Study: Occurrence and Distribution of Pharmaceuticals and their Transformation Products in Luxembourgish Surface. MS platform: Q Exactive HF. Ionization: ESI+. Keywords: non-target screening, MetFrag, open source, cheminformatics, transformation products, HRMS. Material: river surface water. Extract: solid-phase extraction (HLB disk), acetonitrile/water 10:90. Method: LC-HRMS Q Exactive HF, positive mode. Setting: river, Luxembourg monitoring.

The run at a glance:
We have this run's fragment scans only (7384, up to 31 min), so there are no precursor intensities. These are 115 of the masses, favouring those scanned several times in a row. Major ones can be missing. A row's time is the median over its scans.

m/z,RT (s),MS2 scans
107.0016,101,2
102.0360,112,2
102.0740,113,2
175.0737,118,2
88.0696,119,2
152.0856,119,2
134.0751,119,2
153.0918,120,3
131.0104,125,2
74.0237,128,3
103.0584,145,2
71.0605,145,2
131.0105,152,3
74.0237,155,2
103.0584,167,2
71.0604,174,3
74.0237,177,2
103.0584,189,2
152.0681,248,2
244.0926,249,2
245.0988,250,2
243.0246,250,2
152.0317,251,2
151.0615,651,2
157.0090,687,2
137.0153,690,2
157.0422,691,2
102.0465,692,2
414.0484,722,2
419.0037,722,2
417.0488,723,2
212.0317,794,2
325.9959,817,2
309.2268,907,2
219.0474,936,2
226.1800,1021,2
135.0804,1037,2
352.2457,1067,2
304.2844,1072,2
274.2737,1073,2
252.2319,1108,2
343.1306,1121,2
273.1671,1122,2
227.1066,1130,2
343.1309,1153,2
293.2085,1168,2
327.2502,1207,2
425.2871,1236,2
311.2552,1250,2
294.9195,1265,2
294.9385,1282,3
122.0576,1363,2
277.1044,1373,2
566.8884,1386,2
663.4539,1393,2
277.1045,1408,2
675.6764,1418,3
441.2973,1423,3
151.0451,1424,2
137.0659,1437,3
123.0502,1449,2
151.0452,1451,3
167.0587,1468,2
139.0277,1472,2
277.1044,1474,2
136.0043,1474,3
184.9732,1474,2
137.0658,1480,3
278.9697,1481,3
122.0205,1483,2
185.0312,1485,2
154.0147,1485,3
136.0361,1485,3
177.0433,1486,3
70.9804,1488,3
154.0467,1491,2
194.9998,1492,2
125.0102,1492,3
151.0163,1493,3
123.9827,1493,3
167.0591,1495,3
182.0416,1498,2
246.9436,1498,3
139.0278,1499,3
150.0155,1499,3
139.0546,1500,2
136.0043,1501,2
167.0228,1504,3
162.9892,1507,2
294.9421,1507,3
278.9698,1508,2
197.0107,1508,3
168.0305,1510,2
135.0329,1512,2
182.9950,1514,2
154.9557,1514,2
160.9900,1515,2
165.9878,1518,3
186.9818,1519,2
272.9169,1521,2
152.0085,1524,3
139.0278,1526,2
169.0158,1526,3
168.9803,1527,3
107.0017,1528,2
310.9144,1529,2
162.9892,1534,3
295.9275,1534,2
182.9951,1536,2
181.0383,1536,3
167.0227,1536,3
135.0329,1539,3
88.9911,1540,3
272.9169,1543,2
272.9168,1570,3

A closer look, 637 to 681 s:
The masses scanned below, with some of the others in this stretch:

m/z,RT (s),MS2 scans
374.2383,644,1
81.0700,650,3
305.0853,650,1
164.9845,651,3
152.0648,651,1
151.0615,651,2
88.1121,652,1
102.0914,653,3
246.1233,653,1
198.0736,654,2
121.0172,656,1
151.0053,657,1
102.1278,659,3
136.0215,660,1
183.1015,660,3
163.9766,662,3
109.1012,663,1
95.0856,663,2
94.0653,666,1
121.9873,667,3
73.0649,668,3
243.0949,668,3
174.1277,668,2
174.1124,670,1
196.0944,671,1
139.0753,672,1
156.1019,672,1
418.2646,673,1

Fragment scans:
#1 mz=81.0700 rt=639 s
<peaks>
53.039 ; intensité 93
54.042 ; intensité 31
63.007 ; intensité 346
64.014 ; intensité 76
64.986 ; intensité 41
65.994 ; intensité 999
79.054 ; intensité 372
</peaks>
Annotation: Ion formula C6H9+; adduct and structure open. Possibly formed in the source.

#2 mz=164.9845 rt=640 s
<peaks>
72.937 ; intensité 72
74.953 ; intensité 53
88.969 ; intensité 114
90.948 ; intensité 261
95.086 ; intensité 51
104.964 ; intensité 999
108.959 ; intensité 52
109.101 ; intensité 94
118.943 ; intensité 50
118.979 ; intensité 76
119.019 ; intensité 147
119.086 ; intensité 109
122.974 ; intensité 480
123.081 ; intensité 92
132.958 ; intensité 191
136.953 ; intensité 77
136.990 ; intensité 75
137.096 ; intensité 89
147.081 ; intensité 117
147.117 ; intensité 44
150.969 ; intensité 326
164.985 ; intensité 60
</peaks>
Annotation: Likely iron adduct ion: FeC3H9O4+. (p = 0.97)

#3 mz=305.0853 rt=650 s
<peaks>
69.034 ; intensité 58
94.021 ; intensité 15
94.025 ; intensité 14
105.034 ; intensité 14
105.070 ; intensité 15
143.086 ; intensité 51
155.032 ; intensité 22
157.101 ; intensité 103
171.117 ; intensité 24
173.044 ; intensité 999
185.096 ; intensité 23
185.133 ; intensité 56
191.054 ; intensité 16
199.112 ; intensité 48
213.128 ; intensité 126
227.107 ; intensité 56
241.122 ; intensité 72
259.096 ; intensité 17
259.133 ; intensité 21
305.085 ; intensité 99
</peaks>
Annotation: Likely formula C11H14N4O5 ([M+Na]+, ion C11H14N4NaO5+). Another ion of the same compound would help confirm this. (p = 0.71).
Assigned peaks: 69.034 C4H5O+; 173.044 C6H6N4NaO+ loss of C5H8O4; 305.085 C11H14N4NaO5+ precursor

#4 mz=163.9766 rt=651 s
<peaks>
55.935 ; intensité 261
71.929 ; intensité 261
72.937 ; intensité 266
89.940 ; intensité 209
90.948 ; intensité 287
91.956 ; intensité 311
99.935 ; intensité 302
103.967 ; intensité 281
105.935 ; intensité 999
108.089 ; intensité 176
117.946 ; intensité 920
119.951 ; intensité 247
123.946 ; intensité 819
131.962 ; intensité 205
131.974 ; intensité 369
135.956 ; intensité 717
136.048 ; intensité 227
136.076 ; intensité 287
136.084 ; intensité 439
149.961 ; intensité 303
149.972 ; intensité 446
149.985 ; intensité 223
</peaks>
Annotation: Reads as inorganic or metal-containing ion. (p = 0.80)

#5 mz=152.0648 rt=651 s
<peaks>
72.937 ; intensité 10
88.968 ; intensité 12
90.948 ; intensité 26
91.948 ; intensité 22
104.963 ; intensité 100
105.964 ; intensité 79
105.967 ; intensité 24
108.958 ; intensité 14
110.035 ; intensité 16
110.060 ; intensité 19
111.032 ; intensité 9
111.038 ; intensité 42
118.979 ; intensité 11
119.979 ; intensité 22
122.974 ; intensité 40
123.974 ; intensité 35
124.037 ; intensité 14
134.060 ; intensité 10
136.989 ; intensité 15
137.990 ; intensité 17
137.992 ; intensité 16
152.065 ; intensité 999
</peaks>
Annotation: Unassigned.

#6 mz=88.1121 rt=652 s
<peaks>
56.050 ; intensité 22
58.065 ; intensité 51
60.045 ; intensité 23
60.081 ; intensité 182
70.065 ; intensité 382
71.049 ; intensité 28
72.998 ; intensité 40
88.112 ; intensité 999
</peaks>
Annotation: Likely formula C5H13N ([M+H]+, ion C5H14N+).

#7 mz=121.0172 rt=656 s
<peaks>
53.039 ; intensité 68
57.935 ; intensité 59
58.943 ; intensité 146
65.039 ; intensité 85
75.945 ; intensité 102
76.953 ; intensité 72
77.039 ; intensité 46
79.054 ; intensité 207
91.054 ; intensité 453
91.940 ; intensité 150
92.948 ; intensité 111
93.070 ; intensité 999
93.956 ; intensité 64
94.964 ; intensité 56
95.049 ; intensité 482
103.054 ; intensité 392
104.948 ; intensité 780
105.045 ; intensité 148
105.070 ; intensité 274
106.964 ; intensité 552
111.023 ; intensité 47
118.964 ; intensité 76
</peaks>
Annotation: Unknown.

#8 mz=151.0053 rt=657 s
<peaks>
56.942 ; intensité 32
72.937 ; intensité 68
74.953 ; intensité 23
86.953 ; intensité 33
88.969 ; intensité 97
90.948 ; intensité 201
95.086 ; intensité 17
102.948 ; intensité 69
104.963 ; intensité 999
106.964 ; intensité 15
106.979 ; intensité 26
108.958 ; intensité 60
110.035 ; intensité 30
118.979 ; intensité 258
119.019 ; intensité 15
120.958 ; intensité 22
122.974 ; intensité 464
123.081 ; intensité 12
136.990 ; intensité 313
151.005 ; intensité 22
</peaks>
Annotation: Reads as inorganic or metal-containing ion. (p = 0.80)

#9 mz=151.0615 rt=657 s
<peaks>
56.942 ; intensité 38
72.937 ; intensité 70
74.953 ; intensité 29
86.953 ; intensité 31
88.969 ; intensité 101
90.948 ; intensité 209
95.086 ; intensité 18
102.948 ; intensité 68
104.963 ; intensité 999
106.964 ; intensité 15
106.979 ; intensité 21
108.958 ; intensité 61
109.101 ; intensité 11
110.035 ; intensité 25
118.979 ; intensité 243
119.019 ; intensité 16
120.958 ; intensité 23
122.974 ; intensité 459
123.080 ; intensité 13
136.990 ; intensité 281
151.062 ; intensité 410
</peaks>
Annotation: Tentative composition C6H7N4O+. This spectrum alone may not be enough to confirm it. Some main peaks are unassigned, so the spectrum may be mixed.

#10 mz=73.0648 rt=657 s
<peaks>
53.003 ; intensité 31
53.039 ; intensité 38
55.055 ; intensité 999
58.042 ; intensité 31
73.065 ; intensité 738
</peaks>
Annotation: Likely formula C4H8O ([M+H]+, ion C4H9O+). (p = 0.95). Likely class: Organooxygen compounds.
Candidates for C4H8O [M+H]+, with the chance of each: Butanone, CCC(C)=O 47%; 2-methylpropanal, CC(C)C=O 11%; something else 42%
Assigned peaks: 55.055 C4H7+ loss of H2O; 73.065 C4H9O+ precursor

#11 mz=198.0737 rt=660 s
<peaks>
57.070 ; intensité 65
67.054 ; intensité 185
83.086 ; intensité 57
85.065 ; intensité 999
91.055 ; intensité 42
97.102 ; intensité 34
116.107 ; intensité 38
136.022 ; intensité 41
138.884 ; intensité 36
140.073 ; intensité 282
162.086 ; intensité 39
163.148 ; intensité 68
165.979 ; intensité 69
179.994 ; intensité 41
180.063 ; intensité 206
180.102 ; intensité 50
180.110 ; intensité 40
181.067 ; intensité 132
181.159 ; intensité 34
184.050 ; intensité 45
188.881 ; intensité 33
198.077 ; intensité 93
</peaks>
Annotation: Tentative composition C9H12NO4+. (p = 0.88).
Assigned peaks: 57.070 C4H9+ loss of C5H3NO4; 67.054 C5H7+ loss of C4H5NO4; 83.086 C6H11+ loss of C3HNO4; 85.065 C5H9O+ loss of C4H3NO3; 91.055 C7H7+ loss of C2H5NO4; 198.077 C9H12NO4+ precursor

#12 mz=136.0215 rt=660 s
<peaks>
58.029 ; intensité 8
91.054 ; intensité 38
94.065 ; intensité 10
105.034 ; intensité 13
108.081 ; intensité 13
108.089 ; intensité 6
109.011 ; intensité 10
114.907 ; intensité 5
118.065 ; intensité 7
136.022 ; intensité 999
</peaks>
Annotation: Tentative composition C7H6NS+.

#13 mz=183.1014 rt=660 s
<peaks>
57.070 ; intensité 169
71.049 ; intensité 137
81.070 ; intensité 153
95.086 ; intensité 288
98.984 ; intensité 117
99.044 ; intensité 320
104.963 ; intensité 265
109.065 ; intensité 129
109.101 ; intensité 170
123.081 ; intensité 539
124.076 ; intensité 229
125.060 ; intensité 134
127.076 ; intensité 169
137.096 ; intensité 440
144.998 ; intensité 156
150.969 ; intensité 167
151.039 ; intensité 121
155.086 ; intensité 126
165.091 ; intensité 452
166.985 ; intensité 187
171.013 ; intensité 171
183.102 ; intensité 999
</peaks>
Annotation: Neutral losses: H2O to 165.091, CH2O2 to 137.096, C2H4O2 to 123.081, C2H2O3 to 109.101. Candidate ion formulas, none certain: C10H15O3+, score 0.86. If right, neutral C10H14O3, [M+H]+. If C10H15O3+: peaks explained: 165.091 C10H13O2+, 137.096 C9H13O+, 127.076 C7H11O2+, 125.060 C7H9O2+, 123.081 C8H11O+, 109.101 C8H13+, 109.065 C7H9O+, 99.044 C5H7O2+, 95.086 C7H11+, 81.070 C6H9+, 71.049 C4H7O+, 57.070 C4H9+.

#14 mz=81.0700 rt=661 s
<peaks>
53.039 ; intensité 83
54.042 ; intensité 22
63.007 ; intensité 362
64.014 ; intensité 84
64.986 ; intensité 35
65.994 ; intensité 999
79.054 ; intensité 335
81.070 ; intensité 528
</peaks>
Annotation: Ion formula C6H9+; adduct and structure open. Possibly formed in the source.

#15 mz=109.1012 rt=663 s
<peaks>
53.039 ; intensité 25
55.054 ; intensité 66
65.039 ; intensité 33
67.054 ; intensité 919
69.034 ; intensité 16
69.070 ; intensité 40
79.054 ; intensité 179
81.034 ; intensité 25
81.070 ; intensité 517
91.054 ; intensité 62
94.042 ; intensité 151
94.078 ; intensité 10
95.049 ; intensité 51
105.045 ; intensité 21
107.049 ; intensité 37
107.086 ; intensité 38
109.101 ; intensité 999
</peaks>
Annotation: Ion formula C8H13+; adduct and structure open. (p = 1.00).
Assigned peaks: 55.054 C4H7+ loss of C4H6; 67.054 C5H7+ loss of C3H6; 69.070 C5H9+ loss of C3H4; 79.054 C6H7+ loss of C2H6; 81.070 C6H9+ loss of C2H4; 109.101 C8H13+ precursor

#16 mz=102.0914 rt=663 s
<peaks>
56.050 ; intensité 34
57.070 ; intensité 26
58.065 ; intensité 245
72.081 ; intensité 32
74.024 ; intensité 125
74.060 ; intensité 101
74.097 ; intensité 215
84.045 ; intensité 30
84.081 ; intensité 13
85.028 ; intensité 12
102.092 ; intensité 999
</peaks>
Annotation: Ion formula C5H12NO+; adduct and structure open. (p = 1.00).
Assigned peaks: 56.050 C3H6N+ loss of C2H6O; 57.070 C4H9+ loss of CH3NO; 58.065 C3H8N+ loss of C2H4O; 72.081 C4H10N+ loss of CH2O; 74.060 C3H8NO+ loss of C2H4; 74.097 C4H12N+ loss of CO; 84.081 C5H10N+ loss of H2O; 102.092 C5H12NO+ precursor

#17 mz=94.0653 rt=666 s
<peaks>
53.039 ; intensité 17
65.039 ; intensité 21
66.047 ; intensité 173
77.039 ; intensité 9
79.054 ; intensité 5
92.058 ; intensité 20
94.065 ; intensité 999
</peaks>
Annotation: Ion formula C6H8N+; adduct and structure open. (p = 1.00).
Assigned peaks: 53.039 C4H5+ loss of C2H3N; 65.039 C5H5+ loss of CH3N; 77.039 C6H5+ loss of NH3; 94.065 C6H8N+ precursor

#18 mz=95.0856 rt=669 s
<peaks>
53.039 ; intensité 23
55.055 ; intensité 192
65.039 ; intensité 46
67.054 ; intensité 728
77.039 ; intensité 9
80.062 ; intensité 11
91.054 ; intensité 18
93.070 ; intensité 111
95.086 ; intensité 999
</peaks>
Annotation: Ion formula C7H11+; adduct and structure open. (p = 1.00).
Assigned peaks: 55.055 C4H7+ loss of C3H4; 65.039 C5H5+ loss of C2H6; 67.054 C5H7+ loss of C2H4; 95.086 C7H11+ precursor

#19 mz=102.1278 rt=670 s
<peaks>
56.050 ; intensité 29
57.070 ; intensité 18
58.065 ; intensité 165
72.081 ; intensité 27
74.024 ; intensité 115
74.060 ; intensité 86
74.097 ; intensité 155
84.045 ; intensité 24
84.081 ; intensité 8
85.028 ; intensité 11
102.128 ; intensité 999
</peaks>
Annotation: Likely formula C6H15N ([M+H]+, ion C6H16N+). (p = 0.99).
Candidates for C6H15N [M+H]+, with the chance of each: Triethylamine, CCN(CC)CC 57%; hexylamine, CCCCCCN 4%; something else 39%
Assigned peaks: 57.070 C4H9+ loss of C2H7N; 58.065 C3H8N+ loss of C3H8; 72.081 C4H10N+ loss of C2H6; 74.097 C4H12N+ loss of C2H4; 102.128 C6H16N+ precursor

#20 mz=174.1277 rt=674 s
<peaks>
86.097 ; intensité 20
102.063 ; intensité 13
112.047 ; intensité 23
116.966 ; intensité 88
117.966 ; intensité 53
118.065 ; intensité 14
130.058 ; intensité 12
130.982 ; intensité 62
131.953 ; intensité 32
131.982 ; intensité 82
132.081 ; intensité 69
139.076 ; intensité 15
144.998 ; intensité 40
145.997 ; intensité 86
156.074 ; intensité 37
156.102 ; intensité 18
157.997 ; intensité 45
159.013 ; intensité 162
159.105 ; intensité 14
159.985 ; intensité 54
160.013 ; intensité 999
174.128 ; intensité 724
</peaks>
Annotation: Tentative composition C12H16N+. This spectrum alone may not be enough to confirm it. Some main peaks are unassigned, so the spectrum may be mixed.

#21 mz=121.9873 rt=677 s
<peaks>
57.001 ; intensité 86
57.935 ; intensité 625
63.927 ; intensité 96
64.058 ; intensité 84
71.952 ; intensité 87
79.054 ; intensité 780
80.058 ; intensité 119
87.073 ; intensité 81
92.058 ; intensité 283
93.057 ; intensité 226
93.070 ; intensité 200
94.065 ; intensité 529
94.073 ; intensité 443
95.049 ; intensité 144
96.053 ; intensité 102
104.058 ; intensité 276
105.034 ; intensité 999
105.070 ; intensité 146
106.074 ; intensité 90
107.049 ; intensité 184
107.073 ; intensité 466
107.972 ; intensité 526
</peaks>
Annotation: No confident match or formula.

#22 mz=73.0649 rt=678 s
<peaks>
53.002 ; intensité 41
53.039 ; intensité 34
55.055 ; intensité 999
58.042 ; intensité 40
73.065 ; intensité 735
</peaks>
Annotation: Likely formula C4H8O ([M+H]+, ion C4H9O+). (p = 0.95). Likely class: Organooxygen compounds.
Candidates for C4H8O [M+H]+, with the chance of each: Butanone, CCC(C)=O 47%; 2-methylpropanal, CC(C)C=O 11%; something else 42%
Assigned peaks: 55.055 C4H7+ loss of H2O; 73.065 C4H9O+ precursor

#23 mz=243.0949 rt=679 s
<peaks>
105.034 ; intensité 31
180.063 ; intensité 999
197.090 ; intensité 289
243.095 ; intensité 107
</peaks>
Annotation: [M+H]+ of C8H13F3N2O3; best candidate, uncertain: N(6)-trifluoroacetyl-lysine, NC(CCCCNC(=O)C(F)(F)F)C(=O)O. (p = 0.64). Likely class: Carboxylic acids and derivatives.
Candidates for C8H13F3N2O3 [M+H]+, with the chance of each: N(6)-trifluoroacetyl-lysine, NC(CCCCNC(=O)C(F)(F)F)C(=O)O 64%; something else 36%
Assigned peaks: 180.063 C7H9F3NO+ loss of CH5NO2; 197.090 C7H12F3N2O+ loss of CH2O2; 243.095 C8H14F3N2O3+ precursor

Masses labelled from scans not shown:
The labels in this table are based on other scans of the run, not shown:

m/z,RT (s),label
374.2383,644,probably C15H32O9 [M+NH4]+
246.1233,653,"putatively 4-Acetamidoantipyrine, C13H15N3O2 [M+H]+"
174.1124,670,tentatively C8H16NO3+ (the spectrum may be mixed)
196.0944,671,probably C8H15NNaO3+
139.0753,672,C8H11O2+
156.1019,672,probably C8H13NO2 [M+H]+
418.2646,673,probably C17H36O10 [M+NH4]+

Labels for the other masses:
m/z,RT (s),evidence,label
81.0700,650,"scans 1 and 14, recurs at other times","probably C6H9+ (perhaps background, or a peak's tail)"
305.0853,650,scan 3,probably C11H14N4O5 [M+Na]+
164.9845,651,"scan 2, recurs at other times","probably an iron adduct ion (perhaps background, or a peak's tail)"
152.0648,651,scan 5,unlabelled
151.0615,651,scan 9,tentatively C6H7N4O+ (the spectrum may be mixed)
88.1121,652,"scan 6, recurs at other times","probably C5H13N [M+H]+ (perhaps background, or a peak's tail)"
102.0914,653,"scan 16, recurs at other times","C5H12NO+ (perhaps background, or a peak's tail)"
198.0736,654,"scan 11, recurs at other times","tentatively C9H12NO4+ (perhaps background, or a peak's tail)"
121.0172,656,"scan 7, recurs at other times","unlabelled (perhaps background, or a peak's tail)"
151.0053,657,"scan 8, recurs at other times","probably an inorganic or metal-containing ion (perhaps background, or a peak's tail)"
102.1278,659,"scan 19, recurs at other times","probably C6H15N [M+H]+ (perhaps background, or a peak's tail)"
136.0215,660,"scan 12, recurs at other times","tentatively C7H6NS+ (perhaps background, or a peak's tail)"
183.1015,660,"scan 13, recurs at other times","unlabelled (perhaps background, or a peak's tail)"
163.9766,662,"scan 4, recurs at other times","probably an inorganic or metal-containing ion (perhaps background, or a peak's tail)"
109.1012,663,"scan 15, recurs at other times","C8H13+ (perhaps background, or a peak's tail)"
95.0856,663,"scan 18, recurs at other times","C7H11+ (perhaps background, or a peak's tail)"
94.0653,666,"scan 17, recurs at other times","C6H8N+ (perhaps background, or a peak's tail)"
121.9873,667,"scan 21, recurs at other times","unlabelled (perhaps background, or a peak's tail)"
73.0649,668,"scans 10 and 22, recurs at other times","probably C4H8O [M+H]+ (perhaps background, or a peak's tail)"
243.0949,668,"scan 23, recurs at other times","tentatively N(6)-trifluoroacetyl-lysine, C8H13F3N2O3 [M+H]+ (perhaps background, or a peak's tail)"
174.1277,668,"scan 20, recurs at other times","tentatively C12H16N+ (the spectrum may be mixed) (perhaps background, or a peak's tail)"